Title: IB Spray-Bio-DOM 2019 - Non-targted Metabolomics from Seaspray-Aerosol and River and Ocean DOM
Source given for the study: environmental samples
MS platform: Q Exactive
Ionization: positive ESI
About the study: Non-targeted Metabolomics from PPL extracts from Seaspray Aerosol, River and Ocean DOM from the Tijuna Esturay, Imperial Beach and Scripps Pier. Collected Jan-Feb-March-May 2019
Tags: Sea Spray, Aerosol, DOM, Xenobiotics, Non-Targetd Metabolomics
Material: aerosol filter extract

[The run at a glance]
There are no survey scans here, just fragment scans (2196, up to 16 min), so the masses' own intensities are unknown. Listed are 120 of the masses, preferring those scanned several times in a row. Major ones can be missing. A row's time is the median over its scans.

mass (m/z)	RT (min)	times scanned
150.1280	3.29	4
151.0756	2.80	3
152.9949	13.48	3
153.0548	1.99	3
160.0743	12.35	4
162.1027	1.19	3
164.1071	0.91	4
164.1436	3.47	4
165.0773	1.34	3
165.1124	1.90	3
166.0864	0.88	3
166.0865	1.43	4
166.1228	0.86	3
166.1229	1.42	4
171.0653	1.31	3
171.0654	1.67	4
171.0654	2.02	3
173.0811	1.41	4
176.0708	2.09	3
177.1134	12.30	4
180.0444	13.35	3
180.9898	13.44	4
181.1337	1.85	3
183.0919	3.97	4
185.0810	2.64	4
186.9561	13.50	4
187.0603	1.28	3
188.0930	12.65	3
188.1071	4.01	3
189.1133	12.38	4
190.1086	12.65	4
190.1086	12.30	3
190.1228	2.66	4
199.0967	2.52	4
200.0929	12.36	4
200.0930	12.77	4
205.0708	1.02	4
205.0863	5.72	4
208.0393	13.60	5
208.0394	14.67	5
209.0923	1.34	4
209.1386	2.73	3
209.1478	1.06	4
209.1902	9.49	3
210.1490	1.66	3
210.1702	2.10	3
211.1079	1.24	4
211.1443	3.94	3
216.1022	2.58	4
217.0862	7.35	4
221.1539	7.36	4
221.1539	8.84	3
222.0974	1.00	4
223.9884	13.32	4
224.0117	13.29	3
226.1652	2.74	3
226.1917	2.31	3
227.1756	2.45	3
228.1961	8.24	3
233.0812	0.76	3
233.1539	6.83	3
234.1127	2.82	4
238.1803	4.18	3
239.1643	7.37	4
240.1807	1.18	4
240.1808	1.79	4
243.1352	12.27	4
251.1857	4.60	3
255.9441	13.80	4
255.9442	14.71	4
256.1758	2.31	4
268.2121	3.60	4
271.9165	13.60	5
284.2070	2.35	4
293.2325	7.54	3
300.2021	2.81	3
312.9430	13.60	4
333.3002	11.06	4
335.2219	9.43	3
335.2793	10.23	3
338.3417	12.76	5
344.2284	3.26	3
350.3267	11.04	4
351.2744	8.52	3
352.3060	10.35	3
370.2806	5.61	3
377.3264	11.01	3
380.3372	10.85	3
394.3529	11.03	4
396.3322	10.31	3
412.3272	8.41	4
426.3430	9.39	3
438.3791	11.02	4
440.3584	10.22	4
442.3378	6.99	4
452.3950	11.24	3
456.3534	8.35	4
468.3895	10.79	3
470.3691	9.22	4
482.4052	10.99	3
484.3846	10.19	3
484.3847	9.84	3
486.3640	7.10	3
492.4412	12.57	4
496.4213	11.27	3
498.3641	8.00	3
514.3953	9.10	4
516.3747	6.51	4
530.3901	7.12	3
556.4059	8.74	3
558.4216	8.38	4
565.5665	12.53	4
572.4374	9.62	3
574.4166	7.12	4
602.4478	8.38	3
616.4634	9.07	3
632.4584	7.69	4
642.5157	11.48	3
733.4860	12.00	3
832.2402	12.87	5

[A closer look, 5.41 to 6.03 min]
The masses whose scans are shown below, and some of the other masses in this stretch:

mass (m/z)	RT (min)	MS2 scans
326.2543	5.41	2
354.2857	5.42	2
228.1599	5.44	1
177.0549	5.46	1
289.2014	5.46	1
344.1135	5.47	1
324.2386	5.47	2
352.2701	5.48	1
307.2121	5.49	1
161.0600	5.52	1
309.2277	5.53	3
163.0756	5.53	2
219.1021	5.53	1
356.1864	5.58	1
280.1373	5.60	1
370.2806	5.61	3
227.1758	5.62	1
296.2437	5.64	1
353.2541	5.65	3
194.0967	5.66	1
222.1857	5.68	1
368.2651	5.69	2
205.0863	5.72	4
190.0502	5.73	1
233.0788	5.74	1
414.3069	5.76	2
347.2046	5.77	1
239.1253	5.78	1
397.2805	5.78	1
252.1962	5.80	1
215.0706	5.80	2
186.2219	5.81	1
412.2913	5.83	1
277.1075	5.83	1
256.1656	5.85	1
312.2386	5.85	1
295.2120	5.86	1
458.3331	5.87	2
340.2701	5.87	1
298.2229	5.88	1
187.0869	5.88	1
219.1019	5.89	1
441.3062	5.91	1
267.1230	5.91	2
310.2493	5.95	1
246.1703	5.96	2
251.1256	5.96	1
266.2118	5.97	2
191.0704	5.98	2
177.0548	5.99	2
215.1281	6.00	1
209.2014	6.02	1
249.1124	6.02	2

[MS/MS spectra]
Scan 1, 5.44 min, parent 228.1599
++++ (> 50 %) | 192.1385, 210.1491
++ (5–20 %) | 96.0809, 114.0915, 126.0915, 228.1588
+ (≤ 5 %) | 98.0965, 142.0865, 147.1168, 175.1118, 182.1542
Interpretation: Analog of swainsonine (OC1CN2CCCC(O)C2C1O); mass difference +54.0470, +C4H6. (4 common, 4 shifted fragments) So [M+H]+ of C12H21NO3. The link is tentative.
Peak assignments:
m/z 96.0809 C6H10N+
m/z 114.0915 C6H12NO+
m/z 147.1168 C11H15+
m/z 182.1542 C11H20NO+ loss of CH2O2
m/z 192.1385 C12H18NO+ loss of 2 H2O
m/z 210.1491 C12H20NO2+ loss of H2O
m/z 228.1588 C12H22NO3+ precursor

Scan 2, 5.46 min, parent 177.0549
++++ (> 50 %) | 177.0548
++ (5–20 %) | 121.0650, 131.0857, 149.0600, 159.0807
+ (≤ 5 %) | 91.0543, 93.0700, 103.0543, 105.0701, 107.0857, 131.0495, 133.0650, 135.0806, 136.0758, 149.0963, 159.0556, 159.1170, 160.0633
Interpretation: Composition C10H9O3+; not identified further.
Peak assignments:
m/z 91.0543 C7H7+ loss of C3H2O3
m/z 93.0700 C7H9+ loss of C3O3
m/z 103.0543 C8H7+ loss of C2H2O3
m/z 105.0701 C8H9+ loss of C2O3
m/z 121.0650 C8H9O+ loss of C2O2
m/z 131.0495 C9H7O+ loss of CH2O2
m/z 133.0650 C9H9O+ loss of CO2
m/z 149.0600 C9H9O2+ loss of CO
m/z 177.0548 C10H9O3+ precursor

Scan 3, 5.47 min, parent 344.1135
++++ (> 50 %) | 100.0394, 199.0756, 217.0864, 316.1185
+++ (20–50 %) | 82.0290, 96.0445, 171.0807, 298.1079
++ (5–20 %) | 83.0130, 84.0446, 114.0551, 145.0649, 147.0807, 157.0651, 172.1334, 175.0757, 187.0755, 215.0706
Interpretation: Likely formula C18H17NO6 ([M+H]+, ion C18H18NO6+).
Peak assignments:
m/z 82.0290 C4H4NO+
m/z 83.0130 C4H3O2+
m/z 84.0446 C4H6NO+
m/z 96.0445 C5H6NO+
m/z 100.0394 C4H6NO2+
m/z 114.0551 C5H8NO2+
m/z 145.0649 C10H9O+
m/z 147.0807 C10H11O+
m/z 157.0651 C11H9O+
m/z 171.0807 C12H11O+
m/z 175.0757 C11H11O2+
m/z 187.0755 C12H11O2+
m/z 199.0756 C13H11O2+
m/z 215.0706 C13H11O3+
m/z 217.0864 C13H13O3+
m/z 298.1079 C17H16NO4+ loss of CH2O2
m/z 316.1185 C17H18NO5+ loss of CO

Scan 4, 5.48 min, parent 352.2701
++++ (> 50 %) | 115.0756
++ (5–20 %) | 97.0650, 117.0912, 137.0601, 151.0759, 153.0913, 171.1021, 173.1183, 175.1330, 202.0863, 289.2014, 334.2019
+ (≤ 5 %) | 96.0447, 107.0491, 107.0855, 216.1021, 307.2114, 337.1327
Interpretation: Composition C17H38NO6+; not identified further.
Peak assignments:
m/z 97.0650 C6H9O+
m/z 115.0756 C6H11O2+
m/z 117.0912 C6H13O2+
m/z 137.0601 C8H9O2+
m/z 151.0759 C9H11O2+
m/z 153.0913 C9H13O2+
m/z 171.1021 C9H15O3+
m/z 173.1183 C9H17O3+
m/z 175.1330 C9H19O3+
m/z 289.2014 C15H29O5+
m/z 307.2114 C15H31O6+ loss of C2H7N

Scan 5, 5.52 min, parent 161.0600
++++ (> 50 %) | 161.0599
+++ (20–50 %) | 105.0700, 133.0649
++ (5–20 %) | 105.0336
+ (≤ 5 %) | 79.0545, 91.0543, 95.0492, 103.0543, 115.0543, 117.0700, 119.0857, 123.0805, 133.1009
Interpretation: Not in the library, but it fragments like 6-Amino-2H-chromen-2-one (Nc1ccc2oc(=O)ccc2c1) offset by -0.9952 = +CH -N. 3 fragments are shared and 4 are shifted. Ion C10H9O2+, neutral C10H8O2. The scaffold is a hypothesis.
Peak assignments:
m/z 79.0545 C6H7+ loss of C4H2O2
m/z 91.0543 C7H7+ loss of C3H2O2
m/z 95.0492 C6H7O+ loss of C4H2O
m/z 105.0336 C7H5O+ loss of C3H4O
m/z 105.0700 C8H9+ loss of C2O2
m/z 115.0543 C9H7+ loss of CH2O2
m/z 117.0700 C9H9+ loss of CO2
m/z 133.0649 C9H9O+ loss of CO
m/z 161.0599 C10H9O2+ precursor

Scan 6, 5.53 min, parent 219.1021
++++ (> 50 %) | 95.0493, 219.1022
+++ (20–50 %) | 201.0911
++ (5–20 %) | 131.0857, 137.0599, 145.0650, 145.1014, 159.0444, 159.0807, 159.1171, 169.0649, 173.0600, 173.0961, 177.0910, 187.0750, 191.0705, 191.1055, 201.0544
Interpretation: Composition C13H15O3+; not identified further.
Peak assignments:
m/z 95.0493 C6H7O+
m/z 131.0857 C10H11+ loss of C3H4O3
m/z 137.0599 C8H9O2+ loss of C5H6O
m/z 145.0650 C10H9O+ loss of C3H6O2
m/z 145.1014 C11H13+ loss of C2H2O3
m/z 159.0444 C10H7O2+ loss of C3H8O
m/z 159.0807 C11H11O+ loss of C2H4O2
m/z 169.0649 C12H9O+
m/z 173.0600 C11H9O2+ loss of C2H6O
m/z 173.0961 C12H13O+ loss of CH2O2
m/z 177.0910 C11H13O2+ loss of C2H2O
m/z 187.0750 C12H11O2+ loss of CH4O
m/z 191.0705 C11H11O3+ loss of C2H4
m/z 201.0911 C13H13O2+ loss of H2O
m/z 219.1022 C13H15O3+ precursor

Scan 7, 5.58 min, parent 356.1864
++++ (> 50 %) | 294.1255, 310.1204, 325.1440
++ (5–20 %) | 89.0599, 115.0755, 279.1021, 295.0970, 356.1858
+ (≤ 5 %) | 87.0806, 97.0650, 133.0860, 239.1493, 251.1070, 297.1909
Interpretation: Putatively Glaucine (C21H25NO4, [M+H]+): COc1cc2c(cc1OC)-c1c(OC)c(OC)cc3c1C(C2)N(C)CC3.
Peak assignments:
m/z 279.1021 C18H15O3+
m/z 294.1255 C19H18O3+•
m/z 310.1204 C19H18O4+•
m/z 325.1440 C20H21O4+ loss of CH5N
m/z 356.1858 C21H26NO4+ precursor

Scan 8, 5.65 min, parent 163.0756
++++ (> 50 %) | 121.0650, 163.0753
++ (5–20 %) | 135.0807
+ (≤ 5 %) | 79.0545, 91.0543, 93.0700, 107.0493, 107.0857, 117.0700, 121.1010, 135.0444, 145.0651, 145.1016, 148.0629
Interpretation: Composition C10H11O2+; not identified further.
Peak assignments:
m/z 107.0857 C8H11+ loss of C2O2
m/z 117.0700 C9H9+ loss of CH2O2
m/z 121.0650 C8H9O+ loss of C2H2O
m/z 135.0807 C9H11O+ loss of CO
m/z 145.0651 C10H9O+ loss of H2O
m/z 163.0753 C10H11O2+ precursor

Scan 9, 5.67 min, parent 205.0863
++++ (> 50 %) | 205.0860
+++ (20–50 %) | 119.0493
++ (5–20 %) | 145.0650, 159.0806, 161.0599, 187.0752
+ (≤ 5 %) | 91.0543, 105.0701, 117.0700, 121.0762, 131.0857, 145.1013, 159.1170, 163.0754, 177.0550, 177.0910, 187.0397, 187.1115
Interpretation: Composition C12H13O3+; not identified further.
Peak assignments:
m/z 91.0543 C7H7+
m/z 105.0701 C8H9+
m/z 117.0700 C9H9+ loss of C3H4O3
m/z 119.0493 C8H7O+ loss of C4H6O2
m/z 131.0857 C10H11+ loss of C2H2O3
m/z 145.0650 C10H9O+ loss of C2H4O2
m/z 159.0806 C11H11O+ loss of CH2O2
m/z 161.0599 C10H9O2+ loss of C2H4O
m/z 163.0754 C10H11O2+ loss of C2H2O
m/z 177.0550 C10H9O3+ loss of C2H4
m/z 177.0910 C11H13O2+ loss of CO
m/z 187.0752 C12H11O2+ loss of H2O
m/z 205.0860 C12H13O3+ precursor

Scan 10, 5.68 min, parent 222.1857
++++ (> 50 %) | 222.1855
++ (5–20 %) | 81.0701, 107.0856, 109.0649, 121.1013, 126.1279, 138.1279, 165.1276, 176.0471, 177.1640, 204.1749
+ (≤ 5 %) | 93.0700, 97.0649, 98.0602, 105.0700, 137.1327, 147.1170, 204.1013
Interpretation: Likely formula C14H23NO ([M+H]+, ion C14H24NO+).
Peak assignments:
m/z 81.0701 C6H9+
m/z 93.0700 C7H9+
m/z 97.0649 C6H9O+
m/z 98.0602 C5H8NO+
m/z 105.0700 C8H9+
m/z 107.0856 C8H11+
m/z 109.0649 C7H9O+
m/z 121.1013 C9H13+
m/z 126.1279 C8H16N+ loss of C6H8O
m/z 137.1327 C10H17+ loss of C4H7NO
m/z 138.1279 C9H16N+ loss of C5H8O
m/z 147.1170 C11H15+ loss of C3H9NO
m/z 165.1276 C11H17O+ loss of C3H7N
m/z 177.1640 C13H21+ loss of CH3NO
m/z 204.1749 C14H22N+ loss of H2O
m/z 222.1855 C14H24NO+ precursor

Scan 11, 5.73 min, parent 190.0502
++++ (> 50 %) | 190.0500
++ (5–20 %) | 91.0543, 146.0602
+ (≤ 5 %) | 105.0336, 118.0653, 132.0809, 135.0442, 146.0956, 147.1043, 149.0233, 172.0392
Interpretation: Likely formula C10H7NO3 ([M+H]+, ion C10H8NO3+).
Peak assignments:
m/z 91.0543 C7H7+ loss of C3HNO3
m/z 105.0336 C7H5O+ loss of C3H3NO2
m/z 118.0653 C8H8N+ loss of C2O3
m/z 135.0442 C8H7O2+ loss of C2HNO
m/z 146.0602 C9H8NO+ loss of CO2
m/z 149.0233 C8H5O3+ loss of C2H3N
m/z 172.0392 C10H6NO2+ loss of H2O
m/z 190.0500 C10H8NO3+ precursor

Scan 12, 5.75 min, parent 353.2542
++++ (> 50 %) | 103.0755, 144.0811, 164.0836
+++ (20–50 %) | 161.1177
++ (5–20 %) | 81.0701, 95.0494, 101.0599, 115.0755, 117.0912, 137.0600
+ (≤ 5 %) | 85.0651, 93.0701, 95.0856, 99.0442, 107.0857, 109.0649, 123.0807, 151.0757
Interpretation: Likely formula C17H36O7 ([M+H]+, ion C17H37O7+).
Peak assignments:
m/z 81.0701 C6H9+
m/z 85.0651 C5H9O+
m/z 93.0701 C7H9+
m/z 95.0494 C6H7O+
m/z 95.0856 C7H11+
m/z 99.0442 C5H7O2+
m/z 101.0599 C5H9O2+
m/z 103.0755 C5H11O2+
m/z 107.0857 C8H11+
m/z 109.0649 C7H9O+
m/z 115.0755 C6H11O2+
m/z 117.0912 C6H13O2+
m/z 123.0807 C8H11O+
m/z 137.0600 C8H9O2+
m/z 151.0757 C9H11O2+
m/z 161.1177 C8H17O3+
m/z 164.0836 C10H12O2+•

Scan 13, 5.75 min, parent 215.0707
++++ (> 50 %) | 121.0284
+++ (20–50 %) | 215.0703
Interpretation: Likely formula C13H10O3 ([M+H]+, ion C13H11O3+). Class: Benzene and substituted derivatives.
Peak assignments:
m/z 121.0284 C7H5O2+ loss of C6H6O
m/z 215.0703 C13H11O3+ precursor
Structure candidates for C13H10O3 [M+H]+, most likely first:
Phenyl salicylate, O=C(Oc1ccccc1)c1ccccc1O: 15%
4,4'-Dihydroxybenzophenone, O=C(c1ccc(O)cc1)c1ccc(O)cc1: 10%
2,4'-Dihydroxybenzophenone, O=C(c1ccc(O)cc1)c1ccccc1O: 5%
other: 70%

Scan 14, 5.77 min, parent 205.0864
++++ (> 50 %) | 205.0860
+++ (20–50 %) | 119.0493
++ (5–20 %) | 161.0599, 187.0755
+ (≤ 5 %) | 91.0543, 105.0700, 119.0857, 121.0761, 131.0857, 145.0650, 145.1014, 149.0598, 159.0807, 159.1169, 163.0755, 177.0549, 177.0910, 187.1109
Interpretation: Composition C12H13O3+; not identified further.
Peak assignments:
m/z 91.0543 C7H7+
m/z 105.0700 C8H9+
m/z 119.0493 C8H7O+ loss of C4H6O2
m/z 119.0857 C9H11+ loss of C3H2O3
m/z 131.0857 C10H11+ loss of C2H2O3
m/z 145.0650 C10H9O+ loss of C2H4O2
m/z 149.0598 C9H9O2+ loss of C3H4O
m/z 159.0807 C11H11O+ loss of CH2O2
m/z 161.0599 C10H9O2+ loss of C2H4O
m/z 163.0755 C10H11O2+ loss of C2H2O
m/z 177.0549 C10H9O3+ loss of C2H4
m/z 177.0910 C11H13O2+ loss of CO
m/z 187.0755 C12H11O2+ loss of H2O
m/z 205.0860 C12H13O3+ precursor

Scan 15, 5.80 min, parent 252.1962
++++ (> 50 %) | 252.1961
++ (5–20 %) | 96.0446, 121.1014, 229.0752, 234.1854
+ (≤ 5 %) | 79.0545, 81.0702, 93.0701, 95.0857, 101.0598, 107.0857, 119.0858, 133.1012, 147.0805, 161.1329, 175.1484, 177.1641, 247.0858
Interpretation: Composition C15H26NO2+; not identified further.
Peak assignments:
m/z 79.0545 C6H7+
m/z 81.0702 C6H9+
m/z 93.0701 C7H9+
m/z 95.0857 C7H11+
m/z 96.0446 C5H6NO+
m/z 101.0598 C5H9O2+
m/z 107.0857 C8H11+
m/z 119.0858 C9H11+
m/z 121.1014 C9H13+
m/z 133.1012 C10H13+
m/z 161.1329 C12H17+ loss of C3H9NO2
m/z 175.1484 C13H19+ loss of C2H7NO2
m/z 177.1641 C13H21+ loss of C2H5NO2
m/z 234.1854 C15H24NO+ loss of H2O
m/z 252.1961 C15H26NO2+ precursor

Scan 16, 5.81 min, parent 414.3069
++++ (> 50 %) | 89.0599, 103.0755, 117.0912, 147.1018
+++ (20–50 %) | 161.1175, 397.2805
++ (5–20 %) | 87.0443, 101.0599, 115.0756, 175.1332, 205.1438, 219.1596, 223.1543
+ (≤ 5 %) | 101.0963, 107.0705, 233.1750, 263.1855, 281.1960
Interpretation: Likely formula C19H40O8 ([M+NH4]+, ion C19H44NO8+). Class: Organooxygen compounds.
Peak assignments:
m/z 87.0443 C4H7O2+
m/z 89.0599 C4H9O2+
m/z 101.0599 C5H9O2+
m/z 103.0755 C5H11O2+
m/z 115.0756 C6H11O2+
m/z 117.0912 C6H13O2+
m/z 147.1018 C7H15O3+
m/z 161.1175 C8H17O3+
m/z 175.1332 C9H19O3+
m/z 205.1438 C10H21O4+
m/z 219.1596 C11H23O4+
m/z 223.1543 C10H23O5+
m/z 397.2805 C19H41O8+ loss of NH3

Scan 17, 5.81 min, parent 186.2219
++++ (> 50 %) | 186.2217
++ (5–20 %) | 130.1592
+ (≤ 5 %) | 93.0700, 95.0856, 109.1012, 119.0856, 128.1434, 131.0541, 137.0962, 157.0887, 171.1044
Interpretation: Composition C12H28N+; not identified further. Class: Organonitrogen compounds.
Peak assignments:
m/z 128.1434 C8H18N+ loss of C4H10
m/z 130.1592 C8H20N+ loss of C4H8
m/z 186.2217 C12H28N+ precursor

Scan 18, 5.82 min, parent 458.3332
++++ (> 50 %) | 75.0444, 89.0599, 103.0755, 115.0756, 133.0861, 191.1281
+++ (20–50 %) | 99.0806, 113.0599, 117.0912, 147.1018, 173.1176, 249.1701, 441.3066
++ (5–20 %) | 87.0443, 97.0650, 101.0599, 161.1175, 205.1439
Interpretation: Likely formula C21H44O9 ([M+NH4]+, ion C21H48NO9+).
Peak assignments:
m/z 75.0444 C3H7O2+
m/z 87.0443 C4H7O2+
m/z 89.0599 C4H9O2+
m/z 97.0650 C6H9O+
m/z 99.0806 C6H11O+
m/z 101.0599 C5H9O2+
m/z 103.0755 C5H11O2+
m/z 113.0599 C6H9O2+
m/z 115.0756 C6H11O2+
m/z 117.0912 C6H13O2+
m/z 133.0861 C6H13O3+
m/z 147.1018 C7H15O3+
m/z 161.1175 C8H17O3+
m/z 173.1176 C9H17O3+
m/z 191.1281 C9H19O4+
m/z 205.1439 C10H21O4+
m/z 249.1701 C12H25O5+
m/z 441.3066 C21H45O9+ loss of NH3

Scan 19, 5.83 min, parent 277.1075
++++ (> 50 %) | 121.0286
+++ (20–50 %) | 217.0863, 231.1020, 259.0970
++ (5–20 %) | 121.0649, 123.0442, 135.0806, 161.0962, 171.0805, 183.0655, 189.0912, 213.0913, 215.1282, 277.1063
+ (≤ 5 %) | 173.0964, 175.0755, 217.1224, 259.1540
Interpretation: Likely formula C15H16O5 ([M+H]+, ion C15H17O5+).
Peak assignments:
m/z 121.0286 C7H5O2+
m/z 121.0649 C8H9O+
m/z 123.0442 C7H7O2+
m/z 135.0806 C9H11O+
m/z 161.0962 C11H13O+
m/z 171.0805 C12H11O+
m/z 175.0755 C11H11O2+
m/z 183.0655 C9H11O4+ loss of C6H6O
m/z 189.0912 C12H13O2+ loss of C3H4O3
m/z 213.0913 C14H13O2+ loss of CH2O2 + H2O
m/z 217.0863 C13H13O3+ loss of C2H4O2
m/z 231.1020 C14H15O3+ loss of CH2O2
m/z 259.0970 C15H15O4+ loss of H2O
m/z 277.1063 C15H17O5+ precursor

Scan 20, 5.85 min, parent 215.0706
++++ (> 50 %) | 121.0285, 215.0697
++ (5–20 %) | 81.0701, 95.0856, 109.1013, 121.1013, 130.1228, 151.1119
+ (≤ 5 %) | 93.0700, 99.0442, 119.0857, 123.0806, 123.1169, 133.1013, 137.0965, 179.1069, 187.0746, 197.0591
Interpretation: Likely formula C13H10O3 ([M+H]+, ion C13H11O3+). Class: Benzene and substituted derivatives.
Peak assignments:
m/z 121.0285 C7H5O2+ loss of C6H6O
m/z 215.0697 C13H11O3+ precursor
Structure candidates for C13H10O3 [M+H]+, most likely first:
Phenyl salicylate, O=C(Oc1ccccc1)c1ccccc1O: 15%
4,4'-Dihydroxybenzophenone, O=C(c1ccc(O)cc1)c1ccc(O)cc1: 10%
2,4'-Dihydroxybenzophenone, O=C(c1ccc(O)cc1)c1ccccc1O: 5%
other: 70%

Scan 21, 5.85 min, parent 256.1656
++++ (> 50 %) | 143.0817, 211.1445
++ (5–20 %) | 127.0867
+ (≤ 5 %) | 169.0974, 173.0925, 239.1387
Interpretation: Ion formula probably C12H22N3O3+.
Peak assignments:
m/z 127.0867 C6H11N2O+
m/z 143.0817 C6H11N2O2+
m/z 211.1445 C11H19N2O2+ loss of CH3NO

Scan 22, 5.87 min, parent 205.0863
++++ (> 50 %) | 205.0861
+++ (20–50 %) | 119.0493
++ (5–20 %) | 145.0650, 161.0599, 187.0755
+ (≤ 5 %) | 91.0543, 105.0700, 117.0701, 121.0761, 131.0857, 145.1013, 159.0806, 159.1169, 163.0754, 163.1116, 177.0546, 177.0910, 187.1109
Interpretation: Composition C12H13O3+; not identified further.
Peak assignments:
m/z 91.0543 C7H7+
m/z 117.0701 C9H9+ loss of C3H4O3
m/z 119.0493 C8H7O+ loss of C4H6O2
m/z 131.0857 C10H11+ loss of C2H2O3
m/z 145.0650 C10H9O+ loss of C2H4O2
m/z 159.0806 C11H11O+ loss of CH2O2
m/z 161.0599 C10H9O2+ loss of C2H4O
m/z 163.0754 C10H11O2+ loss of C2H2O
m/z 177.0910 C11H13O2+ loss of CO
m/z 187.0755 C12H11O2+ loss of H2O
m/z 205.0861 C12H13O3+ precursor

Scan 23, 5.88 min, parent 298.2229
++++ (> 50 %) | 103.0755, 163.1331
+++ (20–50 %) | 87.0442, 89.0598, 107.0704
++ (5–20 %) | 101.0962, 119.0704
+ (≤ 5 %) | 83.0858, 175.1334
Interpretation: Low-mass fragments fit 163.1331 C8H19O3+, 107.0704 C4H11O3+, 89.0598 C4H9O2+, 87.0442 C4H7O2+. Possible markers: 89.0598 (polyethylene glycol unit).

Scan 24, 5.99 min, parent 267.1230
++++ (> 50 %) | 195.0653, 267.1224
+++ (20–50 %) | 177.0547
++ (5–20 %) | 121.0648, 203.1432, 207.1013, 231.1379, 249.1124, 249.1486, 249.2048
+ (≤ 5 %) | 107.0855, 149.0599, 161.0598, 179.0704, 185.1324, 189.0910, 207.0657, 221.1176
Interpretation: Composition C14H19O5+; not identified further.
Peak assignments:
m/z 121.0648 C8H9O+
m/z 149.0599 C9H9O2+
m/z 177.0547 C10H9O3+ loss of C4H10O2
m/z 179.0704 C10H11O3+ loss of C4H8O2
m/z 189.0910 C12H13O2+ loss of C2H6O3
m/z 195.0653 C10H11O4+ loss of C4H8O
m/z 207.1013 C12H15O3+ loss of C2H4O2
m/z 221.1176 C13H17O3+ loss of CH2O2
m/z 249.1124 C14H17O4+ loss of H2O
m/z 267.1224 C14H19O5+ precursor

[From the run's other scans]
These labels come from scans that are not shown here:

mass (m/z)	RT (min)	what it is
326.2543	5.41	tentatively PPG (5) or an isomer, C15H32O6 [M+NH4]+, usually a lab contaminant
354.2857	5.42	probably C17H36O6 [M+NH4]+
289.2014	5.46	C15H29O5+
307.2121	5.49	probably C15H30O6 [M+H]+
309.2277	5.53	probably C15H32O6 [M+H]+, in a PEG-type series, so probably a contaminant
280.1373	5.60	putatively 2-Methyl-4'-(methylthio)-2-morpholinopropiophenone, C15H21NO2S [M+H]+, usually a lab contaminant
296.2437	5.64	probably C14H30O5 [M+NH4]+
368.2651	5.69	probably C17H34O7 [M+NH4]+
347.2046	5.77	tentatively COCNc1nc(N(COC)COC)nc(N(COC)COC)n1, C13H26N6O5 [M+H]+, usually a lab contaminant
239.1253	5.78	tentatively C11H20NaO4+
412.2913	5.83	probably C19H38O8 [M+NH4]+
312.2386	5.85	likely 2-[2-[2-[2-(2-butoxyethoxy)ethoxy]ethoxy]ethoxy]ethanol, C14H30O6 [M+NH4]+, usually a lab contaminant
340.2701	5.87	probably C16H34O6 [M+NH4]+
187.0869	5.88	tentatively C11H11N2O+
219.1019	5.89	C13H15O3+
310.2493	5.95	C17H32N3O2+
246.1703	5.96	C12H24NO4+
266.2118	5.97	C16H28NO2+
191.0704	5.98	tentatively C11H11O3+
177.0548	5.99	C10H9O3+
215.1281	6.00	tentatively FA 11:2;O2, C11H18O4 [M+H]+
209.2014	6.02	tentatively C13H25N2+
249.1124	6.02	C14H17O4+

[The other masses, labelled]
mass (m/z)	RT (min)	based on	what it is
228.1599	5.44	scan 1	probably C12H21NO3 [M+H]+
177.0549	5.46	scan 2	C10H9O3+
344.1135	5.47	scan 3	probably C18H17NO6 [M+H]+
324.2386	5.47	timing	probably [M+NH4]+ of the molecule that gives 307.2121 (C15H30O6)
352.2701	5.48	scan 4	C17H38NO6+
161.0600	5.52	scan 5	C10H9O2+
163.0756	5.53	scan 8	C10H11O2+
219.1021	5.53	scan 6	C13H15O3+
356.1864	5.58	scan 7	putatively Glaucine, C21H25NO4 [M+H]+
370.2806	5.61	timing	probably [M+NH4]+ of the molecule that gives 353.2541 (C17H36O7), in a PEG-type series, so probably a contaminant
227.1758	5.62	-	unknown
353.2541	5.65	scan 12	probably C17H36O7 [M+H]+, in a PEG-type series, so probably a contaminant
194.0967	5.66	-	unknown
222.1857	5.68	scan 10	probably C14H23NO [M+H]+
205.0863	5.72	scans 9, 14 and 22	C12H13O3+
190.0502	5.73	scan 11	probably C10H7NO3 [M+H]+
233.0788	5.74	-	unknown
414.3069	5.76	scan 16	probably C19H40O8 [M+NH4]+
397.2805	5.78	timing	probably [M+H]+ of the molecule that gives 414.3069 (C19H40O8)
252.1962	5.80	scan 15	C15H26NO2+
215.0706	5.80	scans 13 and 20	probably C13H10O3 [M+H]+
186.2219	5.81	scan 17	C12H28N+
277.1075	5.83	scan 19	probably C15H16O5 [M+H]+
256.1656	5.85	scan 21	tentatively C12H22N3O3+
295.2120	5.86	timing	probably [M+H]+ of the molecule that gives 312.2386 (C14H30O6), usually a lab contaminant
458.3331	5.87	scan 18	probably C21H44O9 [M+NH4]+
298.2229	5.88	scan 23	unknown
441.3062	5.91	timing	probably [M+H]+ of the molecule that gives 458.3331 (C21H44O9)
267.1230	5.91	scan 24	C14H19O5+
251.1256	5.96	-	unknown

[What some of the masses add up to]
- At 5.49 min, 2 masses probably come from one molecule, C15H30O6: 307.2121 [M+H]+ and 324.2386 [M+NH4]+.
- At 5.65 min, 2 masses probably come from one molecule, C17H36O7, in a PEG-type series, so probably a contaminant: 353.2541 [M+H]+ and 370.2806 [M+NH4]+.
- At 5.76 min, 2 masses probably come from one molecule, C19H40O8: 414.3069 [M+NH4]+ and 397.2805 [M+H]+.
- At 5.85 min, 2 masses probably come from one molecule, likely 2-[2-[2-[2-(2-butoxyethoxy)ethoxy]ethoxy]ethoxy]ethanol (C14H30O6), usually a lab contaminant: 312.2386 [M+NH4]+ and 295.2120 [M+H]+.
- At 5.87 min, 2 masses probably come from one molecule, C21H44O9: 458.3331 [M+NH4]+ and 441.3062 [M+H]+.